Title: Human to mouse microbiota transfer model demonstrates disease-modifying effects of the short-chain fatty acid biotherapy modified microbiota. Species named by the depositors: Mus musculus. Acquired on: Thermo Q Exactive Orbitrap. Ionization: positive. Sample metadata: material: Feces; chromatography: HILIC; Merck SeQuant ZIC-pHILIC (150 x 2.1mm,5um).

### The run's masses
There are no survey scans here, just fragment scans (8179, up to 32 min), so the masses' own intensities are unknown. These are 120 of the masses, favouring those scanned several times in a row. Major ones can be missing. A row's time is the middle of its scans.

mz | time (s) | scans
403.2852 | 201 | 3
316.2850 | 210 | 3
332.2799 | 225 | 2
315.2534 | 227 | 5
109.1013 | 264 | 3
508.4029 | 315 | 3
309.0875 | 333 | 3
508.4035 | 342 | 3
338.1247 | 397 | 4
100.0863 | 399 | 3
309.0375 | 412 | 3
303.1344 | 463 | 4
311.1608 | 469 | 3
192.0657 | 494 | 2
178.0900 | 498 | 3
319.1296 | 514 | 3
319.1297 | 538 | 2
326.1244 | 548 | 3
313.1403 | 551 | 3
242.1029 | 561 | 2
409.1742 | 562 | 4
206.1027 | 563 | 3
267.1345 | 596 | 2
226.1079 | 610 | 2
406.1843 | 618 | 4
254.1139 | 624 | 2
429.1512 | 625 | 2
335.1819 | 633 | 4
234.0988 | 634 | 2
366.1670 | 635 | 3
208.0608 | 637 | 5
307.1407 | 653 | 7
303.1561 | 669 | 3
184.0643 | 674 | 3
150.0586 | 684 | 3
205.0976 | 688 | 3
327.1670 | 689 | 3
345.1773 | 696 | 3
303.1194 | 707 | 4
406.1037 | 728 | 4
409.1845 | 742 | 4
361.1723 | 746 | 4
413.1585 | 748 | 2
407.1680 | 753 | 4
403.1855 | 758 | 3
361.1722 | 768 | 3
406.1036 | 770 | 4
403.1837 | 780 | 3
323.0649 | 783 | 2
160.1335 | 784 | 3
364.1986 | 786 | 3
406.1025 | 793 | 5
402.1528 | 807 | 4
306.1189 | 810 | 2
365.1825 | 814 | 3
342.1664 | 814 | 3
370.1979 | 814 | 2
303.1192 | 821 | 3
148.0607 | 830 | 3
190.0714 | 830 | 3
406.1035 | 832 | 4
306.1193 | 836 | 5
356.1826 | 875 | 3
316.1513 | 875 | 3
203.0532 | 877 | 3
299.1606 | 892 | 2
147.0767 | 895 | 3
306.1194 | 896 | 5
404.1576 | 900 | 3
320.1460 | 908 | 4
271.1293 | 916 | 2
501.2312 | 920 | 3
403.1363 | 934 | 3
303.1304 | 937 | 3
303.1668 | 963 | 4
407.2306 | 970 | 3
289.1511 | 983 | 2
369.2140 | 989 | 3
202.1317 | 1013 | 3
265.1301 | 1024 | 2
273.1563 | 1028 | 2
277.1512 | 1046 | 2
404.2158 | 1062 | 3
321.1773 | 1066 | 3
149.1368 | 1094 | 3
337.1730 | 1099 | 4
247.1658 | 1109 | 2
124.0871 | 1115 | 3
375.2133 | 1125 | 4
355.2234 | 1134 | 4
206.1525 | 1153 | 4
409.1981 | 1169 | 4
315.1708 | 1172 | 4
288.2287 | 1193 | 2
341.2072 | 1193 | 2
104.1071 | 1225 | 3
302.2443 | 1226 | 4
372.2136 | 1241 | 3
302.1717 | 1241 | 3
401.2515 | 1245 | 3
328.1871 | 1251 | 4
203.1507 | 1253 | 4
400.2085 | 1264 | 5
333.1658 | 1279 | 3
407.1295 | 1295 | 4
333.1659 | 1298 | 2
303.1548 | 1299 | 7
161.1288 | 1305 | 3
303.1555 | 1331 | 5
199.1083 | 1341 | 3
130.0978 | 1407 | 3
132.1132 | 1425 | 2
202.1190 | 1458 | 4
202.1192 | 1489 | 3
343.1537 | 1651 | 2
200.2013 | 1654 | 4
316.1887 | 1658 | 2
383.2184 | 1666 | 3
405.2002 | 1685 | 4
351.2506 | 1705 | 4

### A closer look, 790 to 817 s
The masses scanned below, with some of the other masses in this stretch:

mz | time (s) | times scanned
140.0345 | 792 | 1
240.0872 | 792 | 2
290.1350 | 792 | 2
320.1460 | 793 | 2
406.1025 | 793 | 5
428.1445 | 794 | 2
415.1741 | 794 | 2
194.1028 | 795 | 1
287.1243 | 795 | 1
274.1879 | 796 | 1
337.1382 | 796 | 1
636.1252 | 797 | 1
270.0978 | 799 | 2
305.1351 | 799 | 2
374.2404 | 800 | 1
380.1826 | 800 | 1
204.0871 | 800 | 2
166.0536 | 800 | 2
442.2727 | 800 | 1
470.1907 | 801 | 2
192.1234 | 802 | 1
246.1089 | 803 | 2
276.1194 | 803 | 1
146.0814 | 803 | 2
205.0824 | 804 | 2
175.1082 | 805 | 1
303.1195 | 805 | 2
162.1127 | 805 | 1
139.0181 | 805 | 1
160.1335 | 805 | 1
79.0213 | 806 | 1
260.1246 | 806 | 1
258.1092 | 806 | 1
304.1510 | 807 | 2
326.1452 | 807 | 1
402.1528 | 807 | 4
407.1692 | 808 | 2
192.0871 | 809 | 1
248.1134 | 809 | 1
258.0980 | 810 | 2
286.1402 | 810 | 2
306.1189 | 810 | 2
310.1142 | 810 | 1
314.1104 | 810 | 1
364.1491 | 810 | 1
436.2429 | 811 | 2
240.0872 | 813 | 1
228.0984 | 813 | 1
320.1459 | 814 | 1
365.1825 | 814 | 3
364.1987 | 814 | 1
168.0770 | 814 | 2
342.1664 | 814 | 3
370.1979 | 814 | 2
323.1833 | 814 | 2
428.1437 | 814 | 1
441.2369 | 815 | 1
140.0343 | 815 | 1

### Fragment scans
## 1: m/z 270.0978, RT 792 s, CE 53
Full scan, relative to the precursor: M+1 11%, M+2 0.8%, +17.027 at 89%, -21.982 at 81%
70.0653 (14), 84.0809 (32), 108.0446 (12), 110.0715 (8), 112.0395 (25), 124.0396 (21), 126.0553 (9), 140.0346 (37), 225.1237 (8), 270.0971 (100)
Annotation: Composition C12H16NO6+; not identified further. Confidence 0.99.
Assigned peaks:
- 70.0653 C4H8N+
- 84.0809 C5H10N+ loss of C7H6O6
- 108.0446 C6H6NO+ loss of C6H10O5
- 112.0395 C5H6NO2+ loss of C7H10O4
- 124.0396 C6H6NO2+ loss of C6H10O4
- 126.0553 C6H8NO2+ loss of C6H8O4
- 140.0346 C6H6NO3+ loss of C6H10O3
- 270.0971 C12H16NO6+ precursor

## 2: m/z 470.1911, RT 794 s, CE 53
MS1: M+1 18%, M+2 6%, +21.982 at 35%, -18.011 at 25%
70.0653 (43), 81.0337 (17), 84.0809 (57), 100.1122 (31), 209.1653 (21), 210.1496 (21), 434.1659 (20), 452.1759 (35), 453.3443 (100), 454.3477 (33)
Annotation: Fragments with one fitting formula: 100.1122 C6H14N+, 84.0809 C5H10N+, 81.0337 C5H5O+, 70.0653 C4H8N+. Often a marker: 84.0809 (lysine or pipecolate immonium), 70.0653 (proline immonium); isomers are possible. No formula scored well. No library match.

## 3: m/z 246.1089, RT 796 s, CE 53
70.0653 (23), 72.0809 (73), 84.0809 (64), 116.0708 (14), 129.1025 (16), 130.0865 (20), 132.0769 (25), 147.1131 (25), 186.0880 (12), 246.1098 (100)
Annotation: Composition C9H16N3O5+; not identified further. Confidence 0.96.
Assigned peaks:
- 70.0653 C4H8N+ loss of C5H8N2O5
- 72.0809 C4H10N+ loss of C5H6N2O5
- 84.0809 C5H10N+ loss of C4H6N2O5
- 116.0708 C5H10NO2+ loss of C4H6N2O3
- 129.1025 C6H13N2O+ loss of C3H3NO4
- 130.0865 C6H12NO2+ loss of C3H4N2O3
- 132.0769 C4H10N3O2+ loss of C5H6O3
- 147.1131 C6H15N2O2+ loss of C3HNO3
- 186.0880 C7H12N3O3+ loss of C2H4O2
- 246.1098 C9H16N3O5+ precursor

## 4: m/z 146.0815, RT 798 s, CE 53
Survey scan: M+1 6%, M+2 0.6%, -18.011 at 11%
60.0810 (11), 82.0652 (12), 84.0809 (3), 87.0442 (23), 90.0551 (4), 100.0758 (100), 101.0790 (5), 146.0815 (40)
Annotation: Composition C6H12NO3+; not identified further. Confidence 1.00. Likely class: Carboxylic acids and derivatives.
Assigned peaks:
- 60.0810 C3H10N+ loss of C3H2O3
- 82.0652 C5H8N+ loss of CH2O2 + H2O
- 87.0442 C4H7O2+ loss of C2H5NO
- 100.0758 C5H10NO+ loss of CH2O2
- 146.0815 C6H12NO3+ precursor

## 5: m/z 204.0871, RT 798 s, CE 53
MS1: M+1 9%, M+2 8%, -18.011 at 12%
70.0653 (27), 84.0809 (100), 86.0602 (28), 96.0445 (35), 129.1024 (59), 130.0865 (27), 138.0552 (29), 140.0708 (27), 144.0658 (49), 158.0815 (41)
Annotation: Likely formula C8H13NO5 ([M+H]+, ion C8H14NO5+). Confidence 0.84.
Ranked candidates for C8H13NO5 [M+H]+:
- N2-Acetyl-aminoadipate, CC(=O)NC(CCCC(=O)O)C(=O)O 0.05
- 2-(propanoylamino)pentanedioic acid, CCC(=O)NC(CCC(=O)O)C(=O)O 0.04
- CC(=O)NC1C2OCC(O2)C(O)C1O 0.04
- none of these 0.87
Assigned peaks:
- 70.0653 C4H8N+ loss of C4H6O5
- 84.0809 C5H10N+ loss of C3H4O5
- 86.0602 C4H8NO+ loss of C4H6O4
- 96.0445 C5H6NO+ loss of C3H8O4
- 130.0865 C6H12NO2+ loss of C2H2O3
- 138.0552 C7H8NO2+
- 140.0708 C7H10NO2+ loss of CH2O2 + H2O
- 144.0658 C6H10NO3+ loss of C2H4O2
- 158.0815 C7H12NO3+ loss of CH2O2

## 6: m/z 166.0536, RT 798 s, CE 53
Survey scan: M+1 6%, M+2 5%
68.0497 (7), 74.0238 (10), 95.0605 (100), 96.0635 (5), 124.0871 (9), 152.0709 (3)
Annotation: Composition C5H12NO3S+; not identified further. This scan alone may not settle the call. Some main peaks are unassigned, so the spectrum may be mixed.

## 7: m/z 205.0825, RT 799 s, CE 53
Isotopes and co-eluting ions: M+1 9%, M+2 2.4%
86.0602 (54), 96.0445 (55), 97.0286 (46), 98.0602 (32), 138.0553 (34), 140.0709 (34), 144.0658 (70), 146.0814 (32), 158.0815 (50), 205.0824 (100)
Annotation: Composition C7H13N2O5+; not identified further. Confidence 1.00.
Assigned peaks:
- 86.0602 C4H8NO+ loss of C3H5NO4
- 96.0445 C5H6NO+ loss of C2H7NO4
- 97.0286 C5H5O2+ loss of C2H8N2O3
- 98.0602 C5H8NO+ loss of C2H5NO4
- 144.0658 C6H10NO3+ loss of CH3NO2
- 146.0814 C6H12NO3+ loss of CHNO2
- 205.0824 C7H13N2O5+ precursor

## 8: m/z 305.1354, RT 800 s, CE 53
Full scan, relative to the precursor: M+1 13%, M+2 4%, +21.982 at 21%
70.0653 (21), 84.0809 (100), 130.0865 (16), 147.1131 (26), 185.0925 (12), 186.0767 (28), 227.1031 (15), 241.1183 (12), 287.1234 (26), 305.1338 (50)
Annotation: Likely formula C12H20N2O7 ([M+H]+, ion C12H21N2O7+). Confidence 0.80. Likely class: Carboxylic acids and derivatives.
Assigned peaks:
- 70.0653 C4H8N+
- 84.0809 C5H10N+
- 130.0865 C6H12NO2+ loss of C6H9NO5
- 147.1131 C6H15N2O2+ loss of C6H6O5
- 185.0925 C8H13N2O3+ loss of C4H8O4
- 186.0767 C8H12NO4+ loss of C4H9NO3
- 227.1031 C10H15N2O4+ loss of C2H6O3
- 241.1183 C11H17N2O4+ loss of CH2O2 + H2O
- 287.1234 C12H19N2O6+ loss of H2O
- 305.1338 C12H21N2O7+ precursor

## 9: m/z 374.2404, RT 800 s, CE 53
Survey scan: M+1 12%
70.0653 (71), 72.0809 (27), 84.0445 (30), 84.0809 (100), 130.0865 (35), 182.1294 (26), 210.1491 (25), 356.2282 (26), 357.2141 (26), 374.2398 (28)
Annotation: [M+H]+ of C16H31N5O5; a weak lead is Gln-Val-Lys, CC(C)C(NC(=O)C(N)CCC(N)=O)C(=O)NC(CCCCN)C(=O)O or something close to it. Confidence 0.65.
Assigned peaks:
- 70.0653 C4H8N+
- 72.0809 C4H10N+
- 84.0445 C4H6NO+
- 84.0809 C5H10N+
- 130.0865 C6H12NO2+
- 182.1294 C9H16N3O+ loss of C7H16N2O4
- 210.1491 C12H20NO2+ loss of C4H12N4O3
- 357.2141 C16H29N4O5+ loss of NH3
- 374.2398 C16H32N5O5+ precursor

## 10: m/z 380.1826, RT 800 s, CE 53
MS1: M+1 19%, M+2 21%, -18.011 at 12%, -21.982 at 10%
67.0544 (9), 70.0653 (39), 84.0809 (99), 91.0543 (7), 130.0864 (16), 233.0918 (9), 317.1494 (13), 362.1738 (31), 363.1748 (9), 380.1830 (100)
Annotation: Tentative composition C18H26N3O6+. Confidence 0.57.
Assigned peaks:
- 67.0544 C5H7+
- 70.0653 C4H8N+
- 84.0809 C5H10N+
- 91.0543 C7H7+
- 130.0864 C6H12NO2+
- 233.0918 C12H13N2O3+ loss of C6H13NO3
- 317.1494 C17H21N2O4+ loss of CH5NO2
- 380.1830 C18H26N3O6+ precursor

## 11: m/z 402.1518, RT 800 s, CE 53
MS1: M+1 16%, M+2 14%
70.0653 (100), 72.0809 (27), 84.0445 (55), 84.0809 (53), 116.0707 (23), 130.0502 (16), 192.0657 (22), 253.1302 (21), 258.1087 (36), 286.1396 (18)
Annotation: Ranked ion formulas (unconfirmed): C16H24N3O9+, score 0.69. Assuming C16H24N3O9+: assigned ions: 286.1396 C12H20N3O5+, 258.1087 C10H16N3O5+, 192.0657 C10H10NO3+, 130.0502 C5H8NO3+, 116.0707 C5H10NO2+, 84.0809 C5H10N+, 84.0445 C4H6NO+, 72.0809 C4H10N+, 70.0653 C4H8N+. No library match.

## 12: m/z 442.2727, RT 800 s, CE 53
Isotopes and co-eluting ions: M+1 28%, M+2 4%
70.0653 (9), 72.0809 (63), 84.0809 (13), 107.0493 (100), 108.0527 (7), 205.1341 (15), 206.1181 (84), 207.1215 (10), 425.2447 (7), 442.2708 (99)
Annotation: Likely formula C25H35N3O4 ([M+H]+, ion C25H36N3O4+). Confidence 0.97. Likely class: Phenols.
Ranked candidates for C25H35N3O4 [M+H]+:
- NCCCCN(CCCNC(=O)CCc1ccc(O)cc1)C(=O)CCc1ccc(O)cc1 (in silico) 0.17
- O=C(CCc1ccc(O)cc1)NCCCCNCCCNC(=O)CCc1ccc(O)cc1 (in silico) 0.03
- none of these 0.80
Assigned peaks:
- 70.0653 C4H8N+
- 72.0809 C4H10N+
- 84.0809 C5H10N+
- 107.0493 C7H7O+
- 205.1341 C12H17N2O+
- 206.1181 C12H16NO2+
- 425.2447 C25H33N2O4+ loss of NH3
- 442.2708 C25H36N3O4+ precursor

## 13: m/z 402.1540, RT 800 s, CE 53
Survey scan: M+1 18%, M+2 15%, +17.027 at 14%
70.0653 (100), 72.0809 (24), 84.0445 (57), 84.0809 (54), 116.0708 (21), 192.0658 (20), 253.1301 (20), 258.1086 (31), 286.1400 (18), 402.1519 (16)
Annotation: Fragments with one fitting formula: 116.0708 C5H10NO2+, 84.0809 C5H10N+, 84.0445 C4H6NO+, 72.0809 C4H10N+, 70.0653 C4H8N+. Often a marker: 84.0809 (lysine or pipecolate immonium), 84.0445 (glutamate or glutamine fragment), 70.0653 (proline immonium); isomers are possible. No formula scored well. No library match.

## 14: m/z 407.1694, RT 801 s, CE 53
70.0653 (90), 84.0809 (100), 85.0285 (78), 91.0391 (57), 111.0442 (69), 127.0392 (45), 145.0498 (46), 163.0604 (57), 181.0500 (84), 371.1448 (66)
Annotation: Fragments with one fitting formula: 163.0604 C6H11O5+, 145.0498 C6H9O4+, 127.0392 C6H7O3+, 111.0442 C6H7O2+, 91.0391 C3H7O3+, 85.0285 C4H5O2+, 84.0809 C5H10N+, 70.0653 C4H8N+. Often a marker: 163.0604 (hexose oxonium), 84.0809 (lysine or pipecolate immonium), 70.0653 (proline immonium); isomers are possible. Ranked ion formulas (unconfirmed): C15H28N4O7P+, score 0.24. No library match. The spectrum may be mixed.

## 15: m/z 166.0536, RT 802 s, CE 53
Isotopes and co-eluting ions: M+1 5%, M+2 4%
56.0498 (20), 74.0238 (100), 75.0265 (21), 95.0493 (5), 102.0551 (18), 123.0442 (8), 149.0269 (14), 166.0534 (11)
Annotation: Level 2: Methionine sulfoxide | C5H11NO3S | [M+H]+ | C(=O)(O)C(N)CCS(C)=O. (Carboxylic acids and derivatives).
Assigned peaks:
- 56.0498 C3H6N+ loss of C2H6O3S
- 74.0238 C2H4NO2+ loss of C3H8OS
- 102.0551 C4H8NO2+ loss of CH4OS
- 149.0269 C5H9O3S+ loss of NH3
- 166.0534 C5H12NO3S+ precursor

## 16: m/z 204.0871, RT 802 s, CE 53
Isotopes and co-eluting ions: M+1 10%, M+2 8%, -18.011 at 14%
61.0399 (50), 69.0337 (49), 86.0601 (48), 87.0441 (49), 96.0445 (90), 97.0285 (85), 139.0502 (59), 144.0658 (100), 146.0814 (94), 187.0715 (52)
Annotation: Composition C8H14NO5+; not identified further. Confidence 0.92.
Assigned peaks:
- 69.0337 C4H5O+ loss of C4H9NO4
- 86.0601 C4H8NO+ loss of C4H6O4
- 87.0441 C4H7O2+ loss of C4H7NO3
- 96.0445 C5H6NO+ loss of C3H8O4
- 97.0285 C5H5O2+ loss of C3H9NO3
- 144.0658 C6H10NO3+ loss of C2H4O2
- 146.0814 C6H12NO3+ loss of C2H2O2

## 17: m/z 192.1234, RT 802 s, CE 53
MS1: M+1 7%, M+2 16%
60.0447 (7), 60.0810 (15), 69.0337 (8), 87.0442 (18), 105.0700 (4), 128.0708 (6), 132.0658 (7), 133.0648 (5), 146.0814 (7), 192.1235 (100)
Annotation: Composition C8H18NO4+; not identified further. Confidence 0.98.
Assigned peaks:
- 60.0447 C2H6NO+ loss of C6H12O3
- 60.0810 C3H10N+ loss of C5H8O4
- 69.0337 C4H5O+
- 87.0442 C4H7O2+ loss of C4H11NO2
- 128.0708 C6H10NO2+
- 132.0658 C5H10NO3+ loss of C3H8O
- 146.0814 C6H12NO3+ loss of C2H6O
- 192.1235 C8H18NO4+ precursor

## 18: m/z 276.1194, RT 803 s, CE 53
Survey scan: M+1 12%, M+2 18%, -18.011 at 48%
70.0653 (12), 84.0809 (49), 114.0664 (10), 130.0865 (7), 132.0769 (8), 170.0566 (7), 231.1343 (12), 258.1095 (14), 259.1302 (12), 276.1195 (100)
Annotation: Tentative composition C10H18N3O6+. Confidence 0.76.
Assigned peaks:
- 70.0653 C4H8N+
- 84.0809 C5H10N+ loss of C5H8N2O6
- 114.0664 C4H8N3O+ loss of C6H10O5
- 130.0865 C6H12NO2+ loss of C4H6N2O4
- 132.0769 C4H10N3O2+ loss of C6H8O4
- 170.0566 C6H8N3O3+ loss of C4H10O3
- 258.1095 C10H16N3O5+ loss of H2O
- 276.1195 C10H18N3O6+ precursor

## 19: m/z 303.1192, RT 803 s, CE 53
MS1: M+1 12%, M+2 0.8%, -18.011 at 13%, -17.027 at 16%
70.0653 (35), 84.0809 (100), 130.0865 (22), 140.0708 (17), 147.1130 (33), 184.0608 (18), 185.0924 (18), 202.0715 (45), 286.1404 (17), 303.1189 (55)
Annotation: Composition C12H19N2O7+; not identified further. Confidence 0.99. Likely class: Carboxylic acids and derivatives.
Assigned peaks:
- 70.0653 C4H8N+
- 84.0809 C5H10N+
- 130.0865 C6H12NO2+ loss of C6H7NO5
- 140.0708 C7H10NO2+ loss of C5H9NO5
- 147.1130 C6H15N2O2+ loss of C6H4O5
- 184.0608 C8H10NO4+ loss of C4H9NO3
- 185.0924 C8H13N2O3+ loss of C4H6O4
- 202.0715 C8H12NO5+ loss of C4H7NO2
- 303.1189 C12H19N2O7+ precursor

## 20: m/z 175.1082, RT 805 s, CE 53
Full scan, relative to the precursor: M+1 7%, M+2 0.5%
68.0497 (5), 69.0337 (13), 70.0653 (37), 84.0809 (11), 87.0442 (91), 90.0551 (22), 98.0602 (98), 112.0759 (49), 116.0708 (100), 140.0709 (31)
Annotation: Likely formula C7H14N2O3 ([M+H]+, ion C7H15N2O3+). Confidence 0.87. Likely class: Carboxylic acids and derivatives.
Assigned peaks:
- 68.0497 C4H6N+ loss of C3H9NO3
- 69.0337 C4H5O+ loss of C3H10N2O2
- 70.0653 C4H8N+ loss of C3H7NO3
- 84.0809 C5H10N+ loss of C2H5NO3
- 87.0442 C4H7O2+ loss of C3H8N2O
- 90.0551 C3H8NO2+ loss of C4H7NO
- 98.0602 C5H8NO+ loss of C2H7NO2
- 112.0759 C6H10NO+ loss of CH5NO2
- 116.0708 C5H10NO2+ loss of C2H5NO
- 140.0709 C7H10NO2+ loss of H2O + NH3

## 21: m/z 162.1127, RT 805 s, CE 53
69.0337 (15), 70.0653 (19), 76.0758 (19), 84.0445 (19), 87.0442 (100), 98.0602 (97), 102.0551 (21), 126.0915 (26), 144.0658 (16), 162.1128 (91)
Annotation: Composition C7H16NO3+; not identified further. Confidence 1.00.
Assigned peaks:
- 69.0337 C4H5O+
- 70.0653 C4H8N+ loss of C3H8O3
- 76.0758 C3H10NO+ loss of C4H6O2
- 84.0445 C4H6NO+
- 87.0442 C4H7O2+ loss of C3H9NO
- 98.0602 C5H8NO+
- 102.0551 C4H8NO2+ loss of C3H8O
- 126.0915 C7H12NO+ loss of 2 H2O
- 162.1128 C7H16NO3+ precursor

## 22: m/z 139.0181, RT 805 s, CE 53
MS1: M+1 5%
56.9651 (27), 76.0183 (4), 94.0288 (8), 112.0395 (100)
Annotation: No formula scored well. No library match.

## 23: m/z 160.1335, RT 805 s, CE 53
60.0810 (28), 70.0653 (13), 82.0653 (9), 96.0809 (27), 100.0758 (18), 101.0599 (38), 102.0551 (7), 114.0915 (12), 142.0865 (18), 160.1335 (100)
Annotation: Composition C8H18NO2+; not identified further. Confidence 1.00.
Assigned peaks:
- 60.0810 C3H10N+ loss of C5H8O2
- 70.0653 C4H8N+ loss of C4H10O2
- 82.0653 C5H8N+
- 96.0809 C6H10N+
- 100.0758 C5H10NO+ loss of C3H8O
- 101.0599 C5H9O2+ loss of C3H9N
- 102.0551 C4H8NO2+ loss of C4H10
- 114.0915 C6H12NO+ loss of C2H6O
- 160.1335 C8H18NO2+ precursor

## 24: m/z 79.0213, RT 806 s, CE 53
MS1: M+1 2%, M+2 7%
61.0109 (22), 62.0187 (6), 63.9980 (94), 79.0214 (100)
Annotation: [M+H]+ of C2H6OS; probably Dimethyl sulfoxide, C[S+](C)[O-] or a near isomer. Confidence 0.83.
Ranked candidates for C2H6OS [M+H]+:
- Dimethyl sulfoxide, C[S+](C)[O-] 0.45
- none of these 0.55
Assigned peaks:
- 61.0109 C2H5S+ loss of H2O
- 79.0214 C2H7OS+ precursor

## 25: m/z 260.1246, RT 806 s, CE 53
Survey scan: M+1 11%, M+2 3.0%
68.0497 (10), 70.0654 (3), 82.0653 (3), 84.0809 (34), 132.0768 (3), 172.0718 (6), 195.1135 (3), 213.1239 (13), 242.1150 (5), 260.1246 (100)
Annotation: Composition C10H18N3O5+; not identified further. Confidence 0.99.
Assigned peaks:
- 68.0497 C4H6N+ loss of C6H12N2O5
- 70.0654 C4H8N+ loss of C6H10N2O5
- 82.0653 C5H8N+ loss of C5H10N2O5
- 84.0809 C5H10N+ loss of C5H8N2O5
- 132.0768 C4H10N3O2+ loss of C6H8O3
- 172.0718 C6H10N3O3+ loss of C4H8O2
- 260.1246 C10H18N3O5+ precursor

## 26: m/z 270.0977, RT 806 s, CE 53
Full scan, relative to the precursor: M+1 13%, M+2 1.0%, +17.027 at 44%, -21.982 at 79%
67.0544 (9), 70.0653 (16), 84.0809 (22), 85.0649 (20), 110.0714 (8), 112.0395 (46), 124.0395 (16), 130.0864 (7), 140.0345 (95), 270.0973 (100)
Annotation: Composition C12H16NO6+; not identified further. Confidence 0.99.
Assigned peaks:
- 67.0544 C5H7+
- 70.0653 C4H8N+
- 84.0809 C5H10N+ loss of C7H6O6
- 85.0649 C5H9O+ loss of C7H7NO5
- 112.0395 C5H6NO2+ loss of C7H10O4
- 124.0395 C6H6NO2+ loss of C6H10O4
- 130.0864 C6H12NO2+ loss of C6H4O4
- 140.0345 C6H6NO3+ loss of C6H10O3
- 270.0973 C12H16NO6+ precursor

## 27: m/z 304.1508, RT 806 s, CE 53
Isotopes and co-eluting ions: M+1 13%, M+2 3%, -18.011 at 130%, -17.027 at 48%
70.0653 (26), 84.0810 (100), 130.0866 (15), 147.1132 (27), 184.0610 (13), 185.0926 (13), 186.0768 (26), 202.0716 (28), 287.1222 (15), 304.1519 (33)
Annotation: Likely formula C12H21N3O6 ([M+H]+, ion C12H22N3O6+). Confidence 0.85. Likely class: Carboxylic acids and derivatives.
Assigned peaks:
- 70.0653 C4H8N+
- 84.0810 C5H10N+
- 130.0866 C6H12NO2+ loss of C6H10N2O4
- 147.1132 C6H15N2O2+ loss of C6H7NO4
- 184.0610 C8H10NO4+ loss of C4H12N2O2
- 185.0926 C8H13N2O3+ loss of C4H9NO3
- 186.0768 C8H12NO4+ loss of C4H10N2O2
- 202.0716 C8H12NO5+ loss of C4H10N2O
- 304.1519 C12H22N3O6+ precursor

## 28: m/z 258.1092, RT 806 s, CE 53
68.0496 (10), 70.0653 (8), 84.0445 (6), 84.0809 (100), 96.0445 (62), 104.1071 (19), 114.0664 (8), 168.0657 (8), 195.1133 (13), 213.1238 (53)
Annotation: Fragments with one fitting formula: 168.0657 C8H10NO3+, 114.0664 C4H8N3O+, 104.1071 C5H14NO+, 96.0445 C5H6NO+, 84.0809 C5H10N+, 84.0445 C4H6NO+, 70.0653 C4H8N+, 68.0496 C4H6N+. Often a marker: 104.1071 (choline), 84.0809 (lysine or pipecolate immonium); isomers are possible. No formula scored well. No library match. The spectrum may be mixed.

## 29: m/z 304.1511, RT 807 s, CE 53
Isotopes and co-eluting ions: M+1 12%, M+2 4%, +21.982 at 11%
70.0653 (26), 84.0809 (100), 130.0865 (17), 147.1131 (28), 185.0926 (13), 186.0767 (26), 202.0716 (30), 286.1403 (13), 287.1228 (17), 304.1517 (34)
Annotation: Likely formula C12H21N3O6 ([M+H]+, ion C12H22N3O6+). Confidence 0.85. Likely class: Carboxylic acids and derivatives.
Assigned peaks:
- 70.0653 C4H8N+
- 84.0809 C5H10N+
- 130.0865 C6H12NO2+ loss of C6H10N2O4
- 147.1131 C6H15N2O2+ loss of C6H7NO4
- 185.0926 C8H13N2O3+ loss of C4H9NO3
- 186.0767 C8H12NO4+ loss of C4H10N2O2
- 202.0716 C8H12NO5+ loss of C4H10N2O
- 286.1403 C12H20N3O5+ loss of H2O
- 304.1517 C12H22N3O6+ precursor

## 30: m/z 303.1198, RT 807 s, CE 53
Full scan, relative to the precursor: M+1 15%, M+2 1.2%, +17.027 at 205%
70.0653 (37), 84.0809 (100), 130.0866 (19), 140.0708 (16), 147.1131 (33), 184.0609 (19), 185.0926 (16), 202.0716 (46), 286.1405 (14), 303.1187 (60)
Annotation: Composition C12H19N2O7+; not identified further. Confidence 0.99. Likely class: Carboxylic acids and derivatives.
Assigned peaks:
- 70.0653 C4H8N+
- 84.0809 C5H10N+
- 130.0866 C6H12NO2+ loss of C6H7NO5
- 140.0708 C7H10NO2+ loss of C5H9NO5
- 147.1131 C6H15N2O2+ loss of C6H4O5
- 184.0609 C8H10NO4+ loss of C4H9NO3
- 185.0926 C8H13N2O3+ loss of C4H6O4
- 202.0716 C8H12NO5+ loss of C4H7NO2
- 303.1187 C12H19N2O7+ precursor

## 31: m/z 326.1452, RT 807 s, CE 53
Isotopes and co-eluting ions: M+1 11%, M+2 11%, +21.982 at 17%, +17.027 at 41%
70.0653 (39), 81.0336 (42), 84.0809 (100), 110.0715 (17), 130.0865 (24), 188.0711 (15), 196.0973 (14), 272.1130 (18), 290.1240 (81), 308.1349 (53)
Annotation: Composition C12H24NO9+; not identified further. Confidence 0.99.
Assigned peaks:
- 70.0653 C4H8N+
- 81.0336 C5H5O+
- 84.0809 C5H10N+
- 130.0865 C6H12NO2+ loss of C6H12O7
- 196.0973 C10H14NO3+
- 272.1130 C12H18NO6+ loss of 3 H2O
- 290.1240 C12H20NO7+ loss of 2 H2O
- 308.1349 C12H22NO8+ loss of H2O

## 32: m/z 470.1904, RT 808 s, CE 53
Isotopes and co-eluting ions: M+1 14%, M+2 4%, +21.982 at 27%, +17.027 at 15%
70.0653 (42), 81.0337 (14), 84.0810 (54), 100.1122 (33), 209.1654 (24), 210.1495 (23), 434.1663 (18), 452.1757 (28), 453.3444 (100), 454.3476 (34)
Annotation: Fragments with one fitting formula: 100.1122 C6H14N+, 84.0810 C5H10N+, 81.0337 C5H5O+, 70.0653 C4H8N+. Often a marker: 84.0810 (lysine or pipecolate immonium), 70.0653 (proline immonium); isomers are possible. No formula scored well. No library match.

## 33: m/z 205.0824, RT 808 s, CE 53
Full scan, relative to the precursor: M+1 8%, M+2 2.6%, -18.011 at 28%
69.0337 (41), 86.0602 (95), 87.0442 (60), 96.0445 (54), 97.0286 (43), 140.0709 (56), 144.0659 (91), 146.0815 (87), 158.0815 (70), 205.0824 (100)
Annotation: Composition C7H13N2O5+; not identified further. Confidence 1.00.
Assigned peaks:
- 69.0337 C4H5O+ loss of C3H8N2O4
- 86.0602 C4H8NO+ loss of C3H5NO4
- 87.0442 C4H7O2+ loss of C3H6N2O3
- 96.0445 C5H6NO+ loss of C2H7NO4
- 97.0286 C5H5O2+ loss of C2H8N2O3
- 144.0659 C6H10NO3+ loss of CH3NO2
- 146.0815 C6H12NO3+ loss of CHNO2
- 205.0824 C7H13N2O5+ precursor

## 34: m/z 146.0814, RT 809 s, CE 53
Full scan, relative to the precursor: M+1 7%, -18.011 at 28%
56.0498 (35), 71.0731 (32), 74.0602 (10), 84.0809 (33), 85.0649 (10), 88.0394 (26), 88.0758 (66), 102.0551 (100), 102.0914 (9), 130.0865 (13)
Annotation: Tentative composition C6H12NO3+. Confidence 0.85.
Assigned peaks:
- 56.0498 C3H6N+ loss of C3H6O3
- 74.0602 C3H8NO+ loss of C3H4O2
- 84.0809 C5H10N+ loss of CH2O3
- 85.0649 C5H9O+ loss of CH3NO2
- 88.0394 C3H6NO2+ loss of C3H6O
- 88.0758 C4H10NO+ loss of C2H2O2
- 102.0551 C4H8NO2+ loss of C2H4O
- 102.0914 C5H12NO+ loss of CO2

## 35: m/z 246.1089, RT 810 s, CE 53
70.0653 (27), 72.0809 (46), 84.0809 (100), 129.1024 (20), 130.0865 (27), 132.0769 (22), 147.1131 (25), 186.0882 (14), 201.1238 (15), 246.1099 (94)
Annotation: Composition C9H16N3O5+; not identified further. Another ion of the same compound would help confirm this. Confidence 0.97.
Assigned peaks:
- 70.0653 C4H8N+ loss of C5H8N2O5
- 72.0809 C4H10N+ loss of C5H6N2O5
- 84.0809 C5H10N+ loss of C4H6N2O5
- 129.1024 C6H13N2O+ loss of C3H3NO4
- 130.0865 C6H12NO2+ loss of C3H4N2O3
- 132.0769 C4H10N3O2+ loss of C5H6O3
- 147.1131 C6H15N2O2+ loss of C3HNO3
- 186.0882 C7H12N3O3+ loss of C2H4O2
- 246.1099 C9H16N3O5+ precursor

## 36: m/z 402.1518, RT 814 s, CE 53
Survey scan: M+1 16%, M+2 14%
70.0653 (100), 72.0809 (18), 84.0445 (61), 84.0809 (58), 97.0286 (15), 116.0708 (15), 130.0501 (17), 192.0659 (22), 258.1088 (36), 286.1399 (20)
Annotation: Ranked ion formulas (unconfirmed): C16H24N3O9+, score 0.75. Assuming C16H24N3O9+: assigned ions: 286.1399 C12H20N3O5+, 258.1088 C10H16N3O5+, 192.0659 C10H10NO3+, 130.0501 C5H8NO3+, 116.0708 C5H10NO2+, 97.0286 C5H5O2+, 84.0809 C5H10N+, 84.0445 C4H6NO+, 72.0809 C4H10N+, 70.0653 C4H8N+. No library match.

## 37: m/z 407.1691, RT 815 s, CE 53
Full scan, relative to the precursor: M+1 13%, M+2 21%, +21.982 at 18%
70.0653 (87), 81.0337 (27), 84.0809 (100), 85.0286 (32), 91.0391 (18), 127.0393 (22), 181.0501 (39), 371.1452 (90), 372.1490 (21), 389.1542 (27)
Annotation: Fragments with one fitting formula: 127.0393 C6H7O3+, 91.0391 C3H7O3+, 85.0286 C4H5O2+, 84.0809 C5H10N+, 81.0337 C5H5O+, 70.0653 C4H8N+. Often a marker: 84.0809 (lysine or pipecolate immonium), 70.0653 (proline immonium); isomers are possible. No formula scored well. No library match.

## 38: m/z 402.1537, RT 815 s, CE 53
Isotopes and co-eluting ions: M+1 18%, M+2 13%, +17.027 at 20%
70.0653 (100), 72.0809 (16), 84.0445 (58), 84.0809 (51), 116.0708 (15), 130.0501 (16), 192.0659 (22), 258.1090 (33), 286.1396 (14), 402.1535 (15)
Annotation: Tentative composition C17H25KN5O4+. Another ion of the same compound would help confirm this. Confidence 0.61.
Assigned peaks:
- 70.0653 C4H8N+
- 72.0809 C4H10N+
- 84.0445 C4H6NO+
- 84.0809 C5H10N+
- 116.0708 C5H10NO2+
- 192.0659 C10H10NO3+
- 402.1535 C17H25KN5O4+ precursor

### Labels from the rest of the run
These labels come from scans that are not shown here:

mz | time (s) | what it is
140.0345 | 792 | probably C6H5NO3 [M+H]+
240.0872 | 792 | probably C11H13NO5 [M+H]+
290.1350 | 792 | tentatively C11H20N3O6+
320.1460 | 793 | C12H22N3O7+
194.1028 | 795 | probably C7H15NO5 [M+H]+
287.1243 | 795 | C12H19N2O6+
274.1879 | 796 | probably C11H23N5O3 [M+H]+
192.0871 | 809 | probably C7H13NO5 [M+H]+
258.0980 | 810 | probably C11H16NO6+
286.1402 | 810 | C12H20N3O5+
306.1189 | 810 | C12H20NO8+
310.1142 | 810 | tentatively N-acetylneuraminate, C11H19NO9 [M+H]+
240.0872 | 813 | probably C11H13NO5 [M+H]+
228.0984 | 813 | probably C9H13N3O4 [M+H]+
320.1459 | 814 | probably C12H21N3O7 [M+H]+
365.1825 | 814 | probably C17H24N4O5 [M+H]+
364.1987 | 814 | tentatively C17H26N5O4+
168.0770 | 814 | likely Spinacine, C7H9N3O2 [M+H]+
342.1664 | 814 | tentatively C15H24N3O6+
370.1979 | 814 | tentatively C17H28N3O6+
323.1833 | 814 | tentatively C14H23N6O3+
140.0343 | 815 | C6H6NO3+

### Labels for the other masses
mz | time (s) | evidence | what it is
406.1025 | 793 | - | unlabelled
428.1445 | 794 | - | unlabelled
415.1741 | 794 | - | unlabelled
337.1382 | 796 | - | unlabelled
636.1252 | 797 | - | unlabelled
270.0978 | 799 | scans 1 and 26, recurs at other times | C12H16NO6+ (perhaps background, or a peak's tail)
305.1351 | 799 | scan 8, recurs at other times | probably C12H20N2O7 [M+H]+ (perhaps background, or a peak's tail)
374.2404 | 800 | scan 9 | tentatively Gln-Val-Lys or an isomer, C16H31N5O5 [M+H]+
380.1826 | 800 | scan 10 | tentatively C18H26N3O6+
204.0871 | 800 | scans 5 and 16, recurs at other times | probably C8H13NO5 [M+H]+ (perhaps background, or a peak's tail)
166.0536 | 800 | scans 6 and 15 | putatively Methionine sulfoxide, C5H11NO3S [M+H]+
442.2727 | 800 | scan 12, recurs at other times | probably C25H35N3O4 [M+H]+ (perhaps background, or a peak's tail)
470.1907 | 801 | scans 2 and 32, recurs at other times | unlabelled (perhaps background, or a peak's tail)
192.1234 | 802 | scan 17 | C8H18NO4+
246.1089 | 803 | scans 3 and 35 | C9H16N3O5+
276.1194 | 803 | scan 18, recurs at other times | tentatively C10H18N3O6+ (perhaps background, or a peak's tail)
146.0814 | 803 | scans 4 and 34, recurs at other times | C6H12NO3+ (perhaps background, or a peak's tail)
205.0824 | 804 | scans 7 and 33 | C7H13N2O5+
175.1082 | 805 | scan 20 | probably C7H14N2O3 [M+H]+
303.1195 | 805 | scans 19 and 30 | C12H19N2O7+
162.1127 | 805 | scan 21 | C7H16NO3+
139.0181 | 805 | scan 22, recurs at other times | unlabelled (perhaps background, or a peak's tail)
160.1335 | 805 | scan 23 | C8H18NO2+
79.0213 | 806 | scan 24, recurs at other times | likely Dimethyl sulfoxide or an isomer, C2H6OS [M+H]+, usually a lab contaminant (perhaps background, or a peak's tail)
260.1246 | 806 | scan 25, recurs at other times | C10H18N3O5+ (perhaps background, or a peak's tail)
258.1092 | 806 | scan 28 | unlabelled
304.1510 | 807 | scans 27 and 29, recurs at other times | probably C12H21N3O6 [M+H]+ (perhaps background, or a peak's tail)
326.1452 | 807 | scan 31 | C12H24NO9+
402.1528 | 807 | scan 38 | tentatively C17H25KN5O4+
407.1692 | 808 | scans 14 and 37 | unlabelled
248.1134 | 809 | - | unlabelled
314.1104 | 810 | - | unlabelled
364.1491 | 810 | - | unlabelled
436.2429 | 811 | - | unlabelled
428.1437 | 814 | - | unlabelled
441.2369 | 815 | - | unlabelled